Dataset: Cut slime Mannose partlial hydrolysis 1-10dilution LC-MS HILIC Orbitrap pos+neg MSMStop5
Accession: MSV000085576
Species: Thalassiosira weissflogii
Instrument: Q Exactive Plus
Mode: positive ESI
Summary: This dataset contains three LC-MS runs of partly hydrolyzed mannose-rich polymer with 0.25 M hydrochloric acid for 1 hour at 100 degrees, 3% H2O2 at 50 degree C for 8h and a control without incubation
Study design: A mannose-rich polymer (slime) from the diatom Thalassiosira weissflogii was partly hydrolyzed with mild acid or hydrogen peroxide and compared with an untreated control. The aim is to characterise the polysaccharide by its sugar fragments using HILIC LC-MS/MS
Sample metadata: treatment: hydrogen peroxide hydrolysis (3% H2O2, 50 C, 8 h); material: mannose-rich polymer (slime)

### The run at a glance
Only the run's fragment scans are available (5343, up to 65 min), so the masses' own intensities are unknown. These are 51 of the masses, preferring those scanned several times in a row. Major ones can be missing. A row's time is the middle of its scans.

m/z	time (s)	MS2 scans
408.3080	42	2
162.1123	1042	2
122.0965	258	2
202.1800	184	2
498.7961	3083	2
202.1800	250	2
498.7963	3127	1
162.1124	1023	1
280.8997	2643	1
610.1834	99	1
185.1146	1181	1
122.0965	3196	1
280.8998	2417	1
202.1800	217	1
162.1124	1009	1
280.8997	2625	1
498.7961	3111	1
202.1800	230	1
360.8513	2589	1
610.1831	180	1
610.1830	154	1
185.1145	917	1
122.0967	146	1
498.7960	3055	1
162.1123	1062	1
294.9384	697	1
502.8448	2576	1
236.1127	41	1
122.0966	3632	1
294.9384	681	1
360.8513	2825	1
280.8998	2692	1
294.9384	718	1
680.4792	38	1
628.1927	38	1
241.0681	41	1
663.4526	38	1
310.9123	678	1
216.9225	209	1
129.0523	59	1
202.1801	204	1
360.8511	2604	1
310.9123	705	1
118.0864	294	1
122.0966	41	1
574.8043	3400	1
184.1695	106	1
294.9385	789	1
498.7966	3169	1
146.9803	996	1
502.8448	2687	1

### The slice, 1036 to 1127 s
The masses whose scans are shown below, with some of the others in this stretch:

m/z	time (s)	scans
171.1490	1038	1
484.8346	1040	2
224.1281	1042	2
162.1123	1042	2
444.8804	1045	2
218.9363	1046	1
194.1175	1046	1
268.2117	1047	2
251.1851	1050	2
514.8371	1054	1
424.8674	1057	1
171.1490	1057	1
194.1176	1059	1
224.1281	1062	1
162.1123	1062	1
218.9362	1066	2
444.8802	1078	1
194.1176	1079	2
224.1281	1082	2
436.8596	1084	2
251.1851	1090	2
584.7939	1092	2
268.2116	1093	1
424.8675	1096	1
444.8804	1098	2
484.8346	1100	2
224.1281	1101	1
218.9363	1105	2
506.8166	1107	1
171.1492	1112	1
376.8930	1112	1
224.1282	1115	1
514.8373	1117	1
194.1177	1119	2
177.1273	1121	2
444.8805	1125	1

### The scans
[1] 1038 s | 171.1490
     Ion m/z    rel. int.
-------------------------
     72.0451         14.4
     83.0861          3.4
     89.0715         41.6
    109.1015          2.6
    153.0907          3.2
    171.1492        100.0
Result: [M+H]+ of C9H18N2O; best candidate, uncertain: 3-Cyclohexyl-1,1-dimethylurea, CN(C)C(=O)NC1CCCCC1.
Assigned peaks:
  72.0451 = C3H6NO+ (C6H13N lost)
  83.0861 = C6H11+ (C3H8N2O lost)
  89.0715 = C3H9N2O+ (C6H10 lost)
  109.1015 = C8H13+ (CH6N2O lost)
  171.1492 = C9H19N2O+ precursor
Chance of each structure for C9H18N2O [M+H]+:
  3-Cyclohexyl-1,1-dimethylurea, CN(C)C(=O)NC1CCCCC1, p=0.65
  something else, p=0.35

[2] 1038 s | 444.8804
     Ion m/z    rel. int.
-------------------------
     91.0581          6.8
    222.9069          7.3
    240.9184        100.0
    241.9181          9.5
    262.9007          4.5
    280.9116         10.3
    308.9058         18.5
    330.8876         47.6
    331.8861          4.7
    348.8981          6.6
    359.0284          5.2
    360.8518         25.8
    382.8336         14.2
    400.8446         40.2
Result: Reads as inorganic or metal-containing ion.

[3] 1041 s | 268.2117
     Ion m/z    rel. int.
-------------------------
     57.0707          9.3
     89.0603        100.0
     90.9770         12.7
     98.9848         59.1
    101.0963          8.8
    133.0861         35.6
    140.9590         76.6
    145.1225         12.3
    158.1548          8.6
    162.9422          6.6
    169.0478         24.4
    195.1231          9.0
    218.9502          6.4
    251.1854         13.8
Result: [M+NH4]+ of C12H26O5; probably Tetraethyleneglycol monobutyl ether, CCCCOCCOCCOCCOCCO or a near isomer.

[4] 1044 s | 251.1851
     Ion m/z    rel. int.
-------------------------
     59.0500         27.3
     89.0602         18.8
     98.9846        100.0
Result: Ion formula C12H27O5+; adduct and structure open. Some main peaks are unassigned, so the spectrum may be mixed.

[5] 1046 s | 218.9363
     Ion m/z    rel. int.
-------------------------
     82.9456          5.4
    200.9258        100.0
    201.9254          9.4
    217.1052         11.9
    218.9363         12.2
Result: Reads as inorganic or metal-containing ion.

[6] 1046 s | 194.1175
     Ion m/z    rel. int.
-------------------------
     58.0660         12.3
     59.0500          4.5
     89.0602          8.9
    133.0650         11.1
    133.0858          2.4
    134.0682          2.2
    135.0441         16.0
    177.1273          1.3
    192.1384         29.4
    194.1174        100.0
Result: C11H16NO2+; most likely C11H15NO2 as [M+H]+. No structure assigned.
Assigned peaks:
  58.0660 = C3H8N+
  59.0500 = C3H7O+
  133.0650 = C9H9O+ (C2H7NO lost)
  135.0441 = C8H7O2+ (C3H9N lost)
  194.1174 = C11H16NO2+ precursor
Chance of each structure for C11H15NO2 [M+H]+:
  3,4-Methylenedioxy-N-methylamphetamine (MDMA), CNC(C)Cc1ccc2c(c1)OCO2, p=0.44
  1,3-Benzodioxolylbutanamine, CCC(N)Cc1ccc2c(c1)OCO2, p=0.05
  something else, p=0.51

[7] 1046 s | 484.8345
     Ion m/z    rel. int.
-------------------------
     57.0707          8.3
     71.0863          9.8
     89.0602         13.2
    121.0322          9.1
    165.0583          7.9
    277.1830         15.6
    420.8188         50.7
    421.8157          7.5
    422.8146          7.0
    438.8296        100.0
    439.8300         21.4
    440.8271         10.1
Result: Reads as inorganic or metal-containing ion.

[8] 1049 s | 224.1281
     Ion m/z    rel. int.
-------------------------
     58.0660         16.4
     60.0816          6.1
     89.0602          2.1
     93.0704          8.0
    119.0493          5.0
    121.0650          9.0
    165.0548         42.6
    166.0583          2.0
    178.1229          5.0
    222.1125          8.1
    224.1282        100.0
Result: Ion formula C12H18NO3+; adduct and structure open.
Assigned peaks:
  58.0660 = C3H8N+
  60.0816 = C3H10N+
  93.0704 = C7H9+
  119.0493 = C8H7O+
  121.0650 = C8H9O+
  165.0548 = C9H9O3+ (C3H9N lost)
  178.1229 = C11H16NO+ (CH2O2 lost)
  224.1282 = C12H18NO3+ precursor

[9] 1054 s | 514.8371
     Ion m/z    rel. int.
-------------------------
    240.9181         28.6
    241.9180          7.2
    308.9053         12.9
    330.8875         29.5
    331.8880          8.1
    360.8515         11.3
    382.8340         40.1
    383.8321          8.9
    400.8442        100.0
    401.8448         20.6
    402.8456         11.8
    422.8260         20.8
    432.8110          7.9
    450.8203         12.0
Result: Reads as inorganic or metal-containing ion.

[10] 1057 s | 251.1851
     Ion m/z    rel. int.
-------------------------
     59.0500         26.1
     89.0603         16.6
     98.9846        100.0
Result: Ion formula C12H27O5+; adduct and structure open. Some main peaks are unassigned, so the spectrum may be mixed.

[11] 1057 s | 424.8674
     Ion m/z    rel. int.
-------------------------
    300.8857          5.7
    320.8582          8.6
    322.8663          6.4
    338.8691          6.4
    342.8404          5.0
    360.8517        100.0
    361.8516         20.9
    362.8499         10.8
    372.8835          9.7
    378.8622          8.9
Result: Reads as inorganic or metal-containing ion.

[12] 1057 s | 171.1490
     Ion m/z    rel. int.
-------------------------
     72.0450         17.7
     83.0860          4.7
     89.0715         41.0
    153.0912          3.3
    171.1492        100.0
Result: [M+H]+ of C9H18N2O; best candidate, uncertain: 3-Cyclohexyl-1,1-dimethylurea, CN(C)C(=O)NC1CCCCC1.
Assigned peaks:
  72.0450 = C3H6NO+ (C6H13N lost)
  83.0860 = C6H11+ (C3H8N2O lost)
  89.0715 = C3H9N2O+ (C6H10 lost)
  171.1492 = C9H19N2O+ precursor
Chance of each structure for C9H18N2O [M+H]+:
  3-Cyclohexyl-1,1-dimethylurea, CN(C)C(=O)NC1CCCCC1, p=0.66
  something else, p=0.34

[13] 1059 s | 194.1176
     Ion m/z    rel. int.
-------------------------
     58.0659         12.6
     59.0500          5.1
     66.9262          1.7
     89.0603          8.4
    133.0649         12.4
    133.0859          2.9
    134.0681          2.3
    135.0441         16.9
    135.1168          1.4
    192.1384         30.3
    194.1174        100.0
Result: C11H16NO2+; most likely C11H15NO2 as [M+H]+. No structure assigned.
Assigned peaks:
  58.0659 = C3H8N+
  59.0500 = C3H7O+
  133.0649 = C9H9O+ (C2H7NO lost)
  135.0441 = C8H7O2+ (C3H9N lost)
  135.1168 = C10H15+ (CHNO2 lost)
  194.1174 = C11H16NO2+ precursor
Chance of each structure for C11H15NO2 [M+H]+:
  3,4-Methylenedioxy-N-methylamphetamine (MDMA), CNC(C)Cc1ccc2c(c1)OCO2, p=0.44
  1,3-Benzodioxolylbutanamine, CCC(N)Cc1ccc2c(c1)OCO2, p=0.08
  something else, p=0.48

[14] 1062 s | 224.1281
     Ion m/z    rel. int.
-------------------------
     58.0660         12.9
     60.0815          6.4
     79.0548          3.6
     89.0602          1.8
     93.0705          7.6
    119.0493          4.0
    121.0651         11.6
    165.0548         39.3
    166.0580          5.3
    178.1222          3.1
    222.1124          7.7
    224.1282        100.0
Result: Ion formula C12H18NO3+; adduct and structure open.
Assigned peaks:
  58.0660 = C3H8N+
  60.0815 = C3H10N+
  79.0548 = C6H7+
  93.0705 = C7H9+
  119.0493 = C8H7O+
  121.0651 = C8H9O+
  165.0548 = C9H9O3+ (C3H9N lost)
  178.1222 = C11H16NO+ (CH2O2 lost)
  224.1282 = C12H18NO3+ precursor

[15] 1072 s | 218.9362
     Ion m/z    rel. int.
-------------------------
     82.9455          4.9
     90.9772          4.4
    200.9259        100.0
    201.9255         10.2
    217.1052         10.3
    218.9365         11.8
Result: Reads as inorganic or metal-containing ion.

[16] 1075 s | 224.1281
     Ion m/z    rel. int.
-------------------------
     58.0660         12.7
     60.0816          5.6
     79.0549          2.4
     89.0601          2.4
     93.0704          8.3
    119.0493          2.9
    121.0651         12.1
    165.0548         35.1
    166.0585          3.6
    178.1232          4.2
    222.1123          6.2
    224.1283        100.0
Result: Ion formula C12H18NO3+; adduct and structure open.
Assigned peaks:
  58.0660 = C3H8N+
  60.0816 = C3H10N+
  79.0549 = C6H7+
  93.0704 = C7H9+
  119.0493 = C8H7O+
  121.0651 = C8H9O+
  165.0548 = C9H9O3+ (C3H9N lost)
  178.1232 = C11H16NO+ (CH2O2 lost)
  224.1283 = C12H18NO3+ precursor

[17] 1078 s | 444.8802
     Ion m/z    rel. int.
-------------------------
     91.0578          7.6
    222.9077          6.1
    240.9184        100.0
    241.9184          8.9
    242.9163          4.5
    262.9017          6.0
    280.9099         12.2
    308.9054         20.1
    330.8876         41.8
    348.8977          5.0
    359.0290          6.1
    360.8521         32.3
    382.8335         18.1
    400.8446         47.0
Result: Reads as inorganic or metal-containing ion.

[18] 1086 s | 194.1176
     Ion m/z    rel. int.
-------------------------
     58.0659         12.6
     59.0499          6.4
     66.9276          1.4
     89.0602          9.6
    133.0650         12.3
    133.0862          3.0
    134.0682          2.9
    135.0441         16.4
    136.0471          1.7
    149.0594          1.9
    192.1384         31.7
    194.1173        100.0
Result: C11H16NO2+; most likely C11H15NO2 as [M+H]+. No structure assigned.
Assigned peaks:
  58.0659 = C3H8N+
  59.0499 = C3H7O+
  133.0650 = C9H9O+ (C2H7NO lost)
  135.0441 = C8H7O2+ (C3H9N lost)
  149.0594 = C9H9O2+ (C2H7N lost)
  194.1173 = C11H16NO2+ precursor
Chance of each structure for C11H15NO2 [M+H]+:
  3,4-Methylenedioxy-N-methylamphetamine (MDMA), CNC(C)Cc1ccc2c(c1)OCO2, p=0.44
  1,3-Benzodioxolylbutanamine, CCC(N)Cc1ccc2c(c1)OCO2, p=0.07
  something else, p=0.49

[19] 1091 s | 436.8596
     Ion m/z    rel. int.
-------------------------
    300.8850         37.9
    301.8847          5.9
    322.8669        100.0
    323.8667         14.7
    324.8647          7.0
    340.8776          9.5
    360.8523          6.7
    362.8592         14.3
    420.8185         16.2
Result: Reads as inorganic or metal-containing ion.

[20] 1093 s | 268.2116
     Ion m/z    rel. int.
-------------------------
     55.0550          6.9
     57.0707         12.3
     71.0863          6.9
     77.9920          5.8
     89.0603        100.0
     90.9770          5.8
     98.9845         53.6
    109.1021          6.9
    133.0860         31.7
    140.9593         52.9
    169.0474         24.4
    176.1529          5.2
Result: [M+NH4]+ of C12H26O5; probably Tetraethyleneglycol monobutyl ether, CCCCOCCOCCOCCOCCO or a near isomer.
Assigned peaks:
  55.0550 = C4H7+
  57.0707 = C4H9+
  71.0863 = C5H11+
  89.0603 = C4H9O2+
  109.1021 = C8H13+
  133.0860 = C6H13O3+
Chance of each structure for C12H26O5 [M+NH4]+:
  Tetraethyleneglycol monobutyl ether, CCCCOCCOCCOCCOCCO, p=0.41
  something else, p=0.59

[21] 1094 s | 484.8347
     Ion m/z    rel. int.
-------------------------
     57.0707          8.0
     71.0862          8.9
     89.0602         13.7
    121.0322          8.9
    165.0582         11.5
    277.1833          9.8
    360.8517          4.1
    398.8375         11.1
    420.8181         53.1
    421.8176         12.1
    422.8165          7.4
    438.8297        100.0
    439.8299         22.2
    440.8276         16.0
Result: Reads as inorganic or metal-containing ion.

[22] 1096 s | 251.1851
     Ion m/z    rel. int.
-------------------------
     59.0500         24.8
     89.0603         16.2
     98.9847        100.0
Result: Ion formula C12H27O5+; adduct and structure open. Some main peaks are unassigned, so the spectrum may be mixed.

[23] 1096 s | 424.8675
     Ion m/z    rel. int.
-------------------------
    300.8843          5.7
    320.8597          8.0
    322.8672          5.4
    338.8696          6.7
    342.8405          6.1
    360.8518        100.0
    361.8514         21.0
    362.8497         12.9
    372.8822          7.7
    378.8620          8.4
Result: Reads as inorganic or metal-containing ion.

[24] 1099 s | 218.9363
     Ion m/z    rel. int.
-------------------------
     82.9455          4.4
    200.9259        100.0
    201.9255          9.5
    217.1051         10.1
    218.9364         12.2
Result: Reads as inorganic or metal-containing ion.

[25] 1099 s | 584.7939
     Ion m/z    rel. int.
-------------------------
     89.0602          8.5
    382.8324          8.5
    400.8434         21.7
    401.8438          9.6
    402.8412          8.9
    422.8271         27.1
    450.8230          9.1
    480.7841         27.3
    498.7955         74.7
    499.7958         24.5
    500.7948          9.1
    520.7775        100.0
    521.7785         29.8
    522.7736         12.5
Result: Reads as inorganic or metal-containing ion.

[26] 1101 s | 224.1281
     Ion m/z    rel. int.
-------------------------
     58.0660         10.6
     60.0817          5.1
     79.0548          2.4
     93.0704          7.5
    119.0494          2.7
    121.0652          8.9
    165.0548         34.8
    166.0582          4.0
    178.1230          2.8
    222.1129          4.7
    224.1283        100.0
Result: Ion formula C12H18NO3+; adduct and structure open.
Assigned peaks:
  58.0660 = C3H8N+
  60.0817 = C3H10N+
  79.0548 = C6H7+
  93.0704 = C7H9+
  119.0494 = C8H7O+
  121.0652 = C8H9O+
  165.0548 = C9H9O3+ (C3H9N lost)
  178.1230 = C11H16NO+ (CH2O2 lost)
  224.1283 = C12H18NO3+ precursor

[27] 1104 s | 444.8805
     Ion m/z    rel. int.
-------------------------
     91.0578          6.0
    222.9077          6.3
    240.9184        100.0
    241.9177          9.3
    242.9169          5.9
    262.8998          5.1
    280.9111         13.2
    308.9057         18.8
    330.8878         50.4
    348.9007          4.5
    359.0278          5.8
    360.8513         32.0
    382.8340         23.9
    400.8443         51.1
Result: Reads as inorganic or metal-containing ion.

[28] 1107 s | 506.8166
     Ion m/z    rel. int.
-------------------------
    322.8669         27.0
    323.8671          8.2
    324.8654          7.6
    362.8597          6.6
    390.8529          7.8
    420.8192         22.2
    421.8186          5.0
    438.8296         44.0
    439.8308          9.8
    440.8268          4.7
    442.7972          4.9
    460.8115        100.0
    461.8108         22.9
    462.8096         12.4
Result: Reads as inorganic or metal-containing ion.

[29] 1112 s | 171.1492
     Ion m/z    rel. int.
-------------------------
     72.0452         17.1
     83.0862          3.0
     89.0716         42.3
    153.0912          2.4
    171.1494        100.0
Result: [M+H]+ of C9H18N2O; best candidate, uncertain: 3-Cyclohexyl-1,1-dimethylurea, CN(C)C(=O)NC1CCCCC1.
Assigned peaks:
  72.0452 = C3H6NO+ (C6H13N lost)
  83.0862 = C6H11+ (C3H8N2O lost)
  89.0716 = C3H9N2O+ (C6H10 lost)
  171.1494 = C9H19N2O+ precursor
Chance of each structure for C9H18N2O [M+H]+:
  3-Cyclohexyl-1,1-dimethylurea, CN(C)C(=O)NC1CCCCC1, p=0.65
  something else, p=0.35

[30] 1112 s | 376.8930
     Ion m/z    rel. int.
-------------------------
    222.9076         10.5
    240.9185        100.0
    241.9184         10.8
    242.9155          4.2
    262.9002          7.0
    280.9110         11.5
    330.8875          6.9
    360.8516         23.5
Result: Reads as inorganic or metal-containing ion.

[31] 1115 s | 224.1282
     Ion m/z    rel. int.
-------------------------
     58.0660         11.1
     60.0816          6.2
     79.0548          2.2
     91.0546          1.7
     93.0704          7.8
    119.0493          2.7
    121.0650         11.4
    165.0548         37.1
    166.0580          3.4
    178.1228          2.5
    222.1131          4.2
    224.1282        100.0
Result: Ion formula C12H18NO3+; adduct and structure open.
Assigned peaks:
  58.0660 = C3H8N+
  60.0816 = C3H10N+
  79.0548 = C6H7+
  91.0546 = C7H7+
  93.0704 = C7H9+
  119.0493 = C8H7O+
  121.0650 = C8H9O+
  165.0548 = C9H9O3+ (C3H9N lost)
  178.1228 = C11H16NO+ (CH2O2 lost)
  224.1282 = C12H18NO3+ precursor

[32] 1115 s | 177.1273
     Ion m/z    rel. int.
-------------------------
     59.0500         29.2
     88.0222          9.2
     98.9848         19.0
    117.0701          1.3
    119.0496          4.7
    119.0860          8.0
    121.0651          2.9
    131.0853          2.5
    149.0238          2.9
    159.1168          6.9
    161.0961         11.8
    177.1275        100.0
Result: C12H17O+; most likely C12H16O as [M+H]+. No structure assigned.
Assigned peaks:
  59.0500 = C3H7O+
  117.0701 = C9H9+ (C3H8O lost)
  119.0496 = C8H7O+ (C4H10 lost)
  119.0860 = C9H11+ (C3H6O lost)
  121.0651 = C8H9O+ (C4H8 lost)
  131.0853 = C10H11+ (C2H6O lost)
  159.1168 = C12H15+ (H2O lost)
  161.0961 = C11H13O+ (CH4 lost)
  177.1275 = C12H17O+ precursor

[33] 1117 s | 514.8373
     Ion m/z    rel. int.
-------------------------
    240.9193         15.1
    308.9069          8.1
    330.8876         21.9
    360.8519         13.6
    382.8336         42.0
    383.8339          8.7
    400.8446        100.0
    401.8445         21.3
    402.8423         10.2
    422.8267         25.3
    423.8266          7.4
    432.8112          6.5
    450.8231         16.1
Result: Reads as inorganic or metal-containing ion.

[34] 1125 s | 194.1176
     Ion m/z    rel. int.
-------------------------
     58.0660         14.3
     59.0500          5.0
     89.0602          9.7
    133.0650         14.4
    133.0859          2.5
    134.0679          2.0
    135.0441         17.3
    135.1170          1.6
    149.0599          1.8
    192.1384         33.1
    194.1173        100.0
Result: Best ion formula, uncertain: C11H16NO2+.
Assigned peaks:
  58.0660 = C3H8N+
  59.0500 = C3H7O+
  133.0650 = C9H9O+ (C2H7NO lost)
  135.0441 = C8H7O2+ (C3H9N lost)
  135.1170 = C10H15+ (CHNO2 lost)
  149.0599 = C9H9O2+ (C2H7N lost)
  194.1173 = C11H16NO2+ precursor
Chance of each structure for C11H15NO2 [M+H]+:
  3,4-Methylenedioxy-N-methylamphetamine (MDMA), CNC(C)Cc1ccc2c(c1)OCO2, p=0.44
  1,3-Benzodioxolylbutanamine, CCC(N)Cc1ccc2c(c1)OCO2, p=0.04
  something else, p=0.52

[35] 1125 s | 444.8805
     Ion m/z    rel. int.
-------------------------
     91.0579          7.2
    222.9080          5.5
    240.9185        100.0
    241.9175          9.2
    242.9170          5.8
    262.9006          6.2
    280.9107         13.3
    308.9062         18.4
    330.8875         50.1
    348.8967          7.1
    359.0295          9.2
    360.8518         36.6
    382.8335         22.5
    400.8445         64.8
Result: Reads as inorganic or metal-containing ion.

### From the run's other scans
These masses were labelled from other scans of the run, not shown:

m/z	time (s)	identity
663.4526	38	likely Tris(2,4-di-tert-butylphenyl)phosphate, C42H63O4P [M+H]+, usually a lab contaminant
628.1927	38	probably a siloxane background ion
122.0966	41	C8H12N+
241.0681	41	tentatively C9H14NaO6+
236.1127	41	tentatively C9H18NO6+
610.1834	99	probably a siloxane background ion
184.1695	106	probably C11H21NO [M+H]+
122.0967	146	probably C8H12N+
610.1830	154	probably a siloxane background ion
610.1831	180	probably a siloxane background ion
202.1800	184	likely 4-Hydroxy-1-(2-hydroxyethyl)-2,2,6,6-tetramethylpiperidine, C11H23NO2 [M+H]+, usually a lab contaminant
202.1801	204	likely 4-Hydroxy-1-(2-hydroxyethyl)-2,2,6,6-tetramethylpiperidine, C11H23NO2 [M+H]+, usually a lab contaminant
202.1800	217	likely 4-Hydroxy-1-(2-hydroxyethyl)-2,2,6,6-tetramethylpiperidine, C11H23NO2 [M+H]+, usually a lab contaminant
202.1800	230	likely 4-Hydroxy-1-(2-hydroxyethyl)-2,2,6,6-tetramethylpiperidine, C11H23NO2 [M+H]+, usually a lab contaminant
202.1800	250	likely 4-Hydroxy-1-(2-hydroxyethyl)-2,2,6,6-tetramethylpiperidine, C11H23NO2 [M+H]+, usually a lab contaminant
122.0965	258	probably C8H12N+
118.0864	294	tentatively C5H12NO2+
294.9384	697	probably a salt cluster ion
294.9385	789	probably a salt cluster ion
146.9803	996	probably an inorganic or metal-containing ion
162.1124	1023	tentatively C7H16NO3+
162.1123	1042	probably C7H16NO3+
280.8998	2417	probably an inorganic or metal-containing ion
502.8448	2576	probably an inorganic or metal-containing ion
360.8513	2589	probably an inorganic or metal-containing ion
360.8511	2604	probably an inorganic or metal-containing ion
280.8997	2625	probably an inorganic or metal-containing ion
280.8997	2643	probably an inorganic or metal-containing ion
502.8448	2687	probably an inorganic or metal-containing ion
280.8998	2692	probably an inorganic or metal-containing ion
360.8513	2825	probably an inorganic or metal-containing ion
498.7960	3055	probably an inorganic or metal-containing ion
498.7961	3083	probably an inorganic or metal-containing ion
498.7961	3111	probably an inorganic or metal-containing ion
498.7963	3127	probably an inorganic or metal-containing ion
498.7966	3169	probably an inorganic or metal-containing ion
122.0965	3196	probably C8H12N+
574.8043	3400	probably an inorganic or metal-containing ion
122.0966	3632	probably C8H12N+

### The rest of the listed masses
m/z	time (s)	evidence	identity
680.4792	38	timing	probably [M+NH4]+ of the molecule that gives 663.4526 (likely Tris(2,4-di-tert-butylphenyl)phosphate), usually a lab contaminant
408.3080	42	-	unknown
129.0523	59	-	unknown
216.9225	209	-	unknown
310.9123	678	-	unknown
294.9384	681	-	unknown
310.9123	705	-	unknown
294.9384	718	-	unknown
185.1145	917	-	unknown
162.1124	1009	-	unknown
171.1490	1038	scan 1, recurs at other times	tentatively 3-Cyclohexyl-1,1-dimethylurea, C9H18N2O [M+H]+ (perhaps background, or a peak's tail)
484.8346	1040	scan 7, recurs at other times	probably an inorganic or metal-containing ion (perhaps background, or a peak's tail)
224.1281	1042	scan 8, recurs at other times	C12H18NO3+ (perhaps background, or a peak's tail)
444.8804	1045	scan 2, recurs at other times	probably an inorganic or metal-containing ion (perhaps background, or a peak's tail)
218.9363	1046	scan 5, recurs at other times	probably an inorganic or metal-containing ion (perhaps background, or a peak's tail)
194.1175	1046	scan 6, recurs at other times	probably C11H15NO2 [M+H]+ (perhaps background, or a peak's tail)
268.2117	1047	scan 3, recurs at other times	likely Tetraethyleneglycol monobutyl ether or an isomer, C12H26O5 [M+NH4]+, usually a lab contaminant (perhaps background, or a peak's tail)
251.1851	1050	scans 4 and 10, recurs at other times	probably C12H27O5+ (the spectrum may be mixed) (perhaps background, or a peak's tail)
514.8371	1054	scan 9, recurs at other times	probably an inorganic or metal-containing ion (perhaps background, or a peak's tail)
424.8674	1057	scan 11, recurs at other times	probably an inorganic or metal-containing ion (perhaps background, or a peak's tail)
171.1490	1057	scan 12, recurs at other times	tentatively 3-Cyclohexyl-1,1-dimethylurea, C9H18N2O [M+H]+ (perhaps background, or a peak's tail)
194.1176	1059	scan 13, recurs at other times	probably C11H15NO2 [M+H]+ (perhaps background, or a peak's tail)
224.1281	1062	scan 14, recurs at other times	C12H18NO3+ (perhaps background, or a peak's tail)
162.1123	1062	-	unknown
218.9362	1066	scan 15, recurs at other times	probably an inorganic or metal-containing ion (perhaps background, or a peak's tail)
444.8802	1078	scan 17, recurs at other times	probably an inorganic or metal-containing ion (perhaps background, or a peak's tail)
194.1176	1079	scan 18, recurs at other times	probably C11H15NO2 [M+H]+ (perhaps background, or a peak's tail)
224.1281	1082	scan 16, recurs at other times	C12H18NO3+ (perhaps background, or a peak's tail)
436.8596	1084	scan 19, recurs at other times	probably an inorganic or metal-containing ion (perhaps background, or a peak's tail)
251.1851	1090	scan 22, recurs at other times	probably C12H27O5+ (the spectrum may be mixed) (perhaps background, or a peak's tail)
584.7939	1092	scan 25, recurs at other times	probably an inorganic or metal-containing ion (perhaps background, or a peak's tail)
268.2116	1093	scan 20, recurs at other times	likely Tetraethyleneglycol monobutyl ether or an isomer, C12H26O5 [M+NH4]+, usually a lab contaminant (perhaps background, or a peak's tail)
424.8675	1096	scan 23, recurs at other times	probably an inorganic or metal-containing ion (perhaps background, or a peak's tail)
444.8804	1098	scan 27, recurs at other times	probably an inorganic or metal-containing ion (perhaps background, or a peak's tail)
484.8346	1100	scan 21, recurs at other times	probably an inorganic or metal-containing ion (perhaps background, or a peak's tail)
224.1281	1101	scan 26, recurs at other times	C12H18NO3+ (perhaps background, or a peak's tail)
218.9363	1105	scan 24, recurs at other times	probably an inorganic or metal-containing ion (perhaps background, or a peak's tail)
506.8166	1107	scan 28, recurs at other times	probably an inorganic or metal-containing ion (perhaps background, or a peak's tail)
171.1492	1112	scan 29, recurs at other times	tentatively 3-Cyclohexyl-1,1-dimethylurea, C9H18N2O [M+H]+ (perhaps background, or a peak's tail)
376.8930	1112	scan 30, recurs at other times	probably an inorganic or metal-containing ion (perhaps background, or a peak's tail)
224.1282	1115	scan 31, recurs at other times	C12H18NO3+ (perhaps background, or a peak's tail)
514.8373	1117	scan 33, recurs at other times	probably an inorganic or metal-containing ion (perhaps background, or a peak's tail)
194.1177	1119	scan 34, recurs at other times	tentatively C11H16NO2+ (perhaps background, or a peak's tail)
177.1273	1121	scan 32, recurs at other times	probably C12H16O [M+H]+ (perhaps background, or a peak's tail)
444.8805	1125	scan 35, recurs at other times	probably an inorganic or metal-containing ion (perhaps background, or a peak's tail)
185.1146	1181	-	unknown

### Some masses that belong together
- At 38 s, 2 masses probably come from one molecule, likely Tris(2,4-di-tert-butylphenyl)phosphate (C42H63O4P), usually a lab contaminant: 663.4526 [M+H]+ and 680.4792 [M+NH4]+.